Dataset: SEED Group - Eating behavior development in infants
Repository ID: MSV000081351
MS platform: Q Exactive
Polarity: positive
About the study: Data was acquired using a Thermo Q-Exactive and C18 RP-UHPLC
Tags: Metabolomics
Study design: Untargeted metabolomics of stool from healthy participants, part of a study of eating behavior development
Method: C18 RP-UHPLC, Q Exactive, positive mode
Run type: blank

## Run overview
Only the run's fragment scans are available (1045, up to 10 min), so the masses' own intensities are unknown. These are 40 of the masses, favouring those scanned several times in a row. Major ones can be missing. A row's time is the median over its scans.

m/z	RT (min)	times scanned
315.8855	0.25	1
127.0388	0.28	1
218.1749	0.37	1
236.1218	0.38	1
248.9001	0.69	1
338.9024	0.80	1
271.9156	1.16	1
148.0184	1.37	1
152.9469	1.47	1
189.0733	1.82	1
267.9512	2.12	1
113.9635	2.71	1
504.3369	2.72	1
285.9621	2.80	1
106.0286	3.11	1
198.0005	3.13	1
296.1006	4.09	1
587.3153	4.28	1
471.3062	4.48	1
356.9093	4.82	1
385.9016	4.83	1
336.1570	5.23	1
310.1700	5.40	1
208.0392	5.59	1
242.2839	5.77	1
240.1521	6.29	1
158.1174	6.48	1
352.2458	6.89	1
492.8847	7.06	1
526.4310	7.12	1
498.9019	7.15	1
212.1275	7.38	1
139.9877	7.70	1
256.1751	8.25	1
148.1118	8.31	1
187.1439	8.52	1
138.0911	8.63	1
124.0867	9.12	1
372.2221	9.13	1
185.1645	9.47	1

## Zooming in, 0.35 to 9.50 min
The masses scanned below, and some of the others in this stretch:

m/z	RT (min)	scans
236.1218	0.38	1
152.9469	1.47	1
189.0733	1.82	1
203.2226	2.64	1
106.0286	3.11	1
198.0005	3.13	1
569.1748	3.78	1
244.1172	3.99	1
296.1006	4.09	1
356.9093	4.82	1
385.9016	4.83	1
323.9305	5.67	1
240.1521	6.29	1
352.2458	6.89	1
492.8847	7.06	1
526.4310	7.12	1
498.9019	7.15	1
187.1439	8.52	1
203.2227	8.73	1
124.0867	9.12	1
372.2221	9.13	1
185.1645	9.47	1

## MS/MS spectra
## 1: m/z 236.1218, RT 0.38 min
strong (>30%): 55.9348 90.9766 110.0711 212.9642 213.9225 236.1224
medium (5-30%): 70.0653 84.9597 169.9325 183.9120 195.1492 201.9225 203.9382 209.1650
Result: Fragments with one fitting formula: 110.0711 C5H8N3+, 70.0653 C4H8N+. Commonly read as 110.0711 (histidine immonium), 70.0653 (proline immonium), though other structures fit. Formula: undetermined. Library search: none.

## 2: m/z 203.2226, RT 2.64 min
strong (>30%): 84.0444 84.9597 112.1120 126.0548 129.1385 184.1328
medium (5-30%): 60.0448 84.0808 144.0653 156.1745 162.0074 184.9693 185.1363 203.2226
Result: [M+H]+ of C10H26N4; a weak lead is Spermine, NCCCNCCCCNCCCN or something close to it. Some main peaks are unassigned, so the spectrum may be mixed.

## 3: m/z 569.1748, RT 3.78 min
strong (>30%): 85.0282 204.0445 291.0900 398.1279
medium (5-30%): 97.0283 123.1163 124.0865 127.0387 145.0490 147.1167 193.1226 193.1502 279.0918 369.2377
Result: C25H29N8O4S2+; most likely C25H28N8O4S2 as [M+H]+. No structure assigned. Likely class: Benzene and substituted derivatives.
Peaks:
m/z 398.1279 C19H20N5O3S+ (C6H9N3OS lost)
m/z 147.1167 C11H15+
m/z 145.0490 C6H9O4+
m/z 127.0387 C6H7O3+
m/z 124.0865 C6H10N3+
m/z 123.1163 C9H15+
m/z 97.0283 C5H5O2+
m/z 85.0282 C4H5O2+
Possible structures for C25H28N8O4S2 [M+H]+ (probability):
Cc1cc(C)nc(NS(=O)(=O)c2ccc(NCNc3ccc(S(=O)(=O)Nc4nc(C)cc(C)n4)cc3)cc2)n1 (in silico): 0.19
Cc1cc(NS(=O)(=O)c2ccc(NCNc3ccc(S(=O)(=O)Nc4cc(C)nc(C)n4)cc3)cc2)nc(C)n1 (in silico): 0.03
not listed: 0.78

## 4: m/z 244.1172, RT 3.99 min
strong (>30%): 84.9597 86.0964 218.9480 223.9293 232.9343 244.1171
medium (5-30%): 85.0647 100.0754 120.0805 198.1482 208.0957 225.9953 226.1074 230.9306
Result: Losses from the precursor: H2O to 226.1074, 2 H2O to 208.0957. Fragments with one fitting formula: 120.0805 C8H10N+, 86.0964 C5H12N+, 85.0647 C5H9O+. Commonly read as 120.0805 (phenylalanine immonium), 86.0964 (leucine or isoleucine immonium), though other structures fit. Formula: undetermined. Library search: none.

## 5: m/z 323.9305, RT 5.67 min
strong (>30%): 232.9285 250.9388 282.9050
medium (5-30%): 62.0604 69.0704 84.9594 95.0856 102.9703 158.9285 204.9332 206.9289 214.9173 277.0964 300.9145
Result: Likely inorganic or metal-containing ion.

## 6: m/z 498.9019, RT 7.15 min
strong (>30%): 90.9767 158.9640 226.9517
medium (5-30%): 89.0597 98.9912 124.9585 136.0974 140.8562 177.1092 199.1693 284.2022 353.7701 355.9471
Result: Likely salt cluster ion.

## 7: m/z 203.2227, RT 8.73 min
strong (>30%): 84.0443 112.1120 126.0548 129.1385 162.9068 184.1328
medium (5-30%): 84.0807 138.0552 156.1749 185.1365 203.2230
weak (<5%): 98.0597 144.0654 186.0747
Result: [M+H]+ of C10H26N4; best candidate, uncertain: Spermine, NCCCNCCCCNCCCN. Some main peaks are unassigned, so the spectrum may be mixed.

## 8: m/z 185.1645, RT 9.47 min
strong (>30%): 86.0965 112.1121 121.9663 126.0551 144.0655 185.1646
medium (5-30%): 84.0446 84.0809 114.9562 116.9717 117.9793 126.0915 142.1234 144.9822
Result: The ion is C10H21N2O+.

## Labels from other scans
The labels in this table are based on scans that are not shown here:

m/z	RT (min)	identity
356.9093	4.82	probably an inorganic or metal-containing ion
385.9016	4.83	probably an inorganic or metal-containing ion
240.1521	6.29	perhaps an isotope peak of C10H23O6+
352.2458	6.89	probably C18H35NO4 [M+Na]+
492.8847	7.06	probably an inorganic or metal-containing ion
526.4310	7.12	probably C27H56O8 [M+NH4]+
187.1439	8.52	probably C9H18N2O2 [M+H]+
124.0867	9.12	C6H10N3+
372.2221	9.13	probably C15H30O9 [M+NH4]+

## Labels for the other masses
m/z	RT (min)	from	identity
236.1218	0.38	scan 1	unassigned
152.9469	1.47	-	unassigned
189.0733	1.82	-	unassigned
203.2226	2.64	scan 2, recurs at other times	tentatively Spermine or an isomer, C10H26N4 [M+H]+ (the spectrum may be mixed) (perhaps background, or a peak's tail)
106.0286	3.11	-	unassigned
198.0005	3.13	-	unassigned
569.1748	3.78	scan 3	probably C25H28N8O4S2 [M+H]+
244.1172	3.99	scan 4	unassigned
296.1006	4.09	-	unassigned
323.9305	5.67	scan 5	probably an inorganic or metal-containing ion
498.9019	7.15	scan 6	probably a salt cluster ion
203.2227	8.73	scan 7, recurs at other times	tentatively Spermine, C10H26N4 [M+H]+ (the spectrum may be mixed) (perhaps background, or a peak's tail)
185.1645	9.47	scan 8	probably C10H21N2O+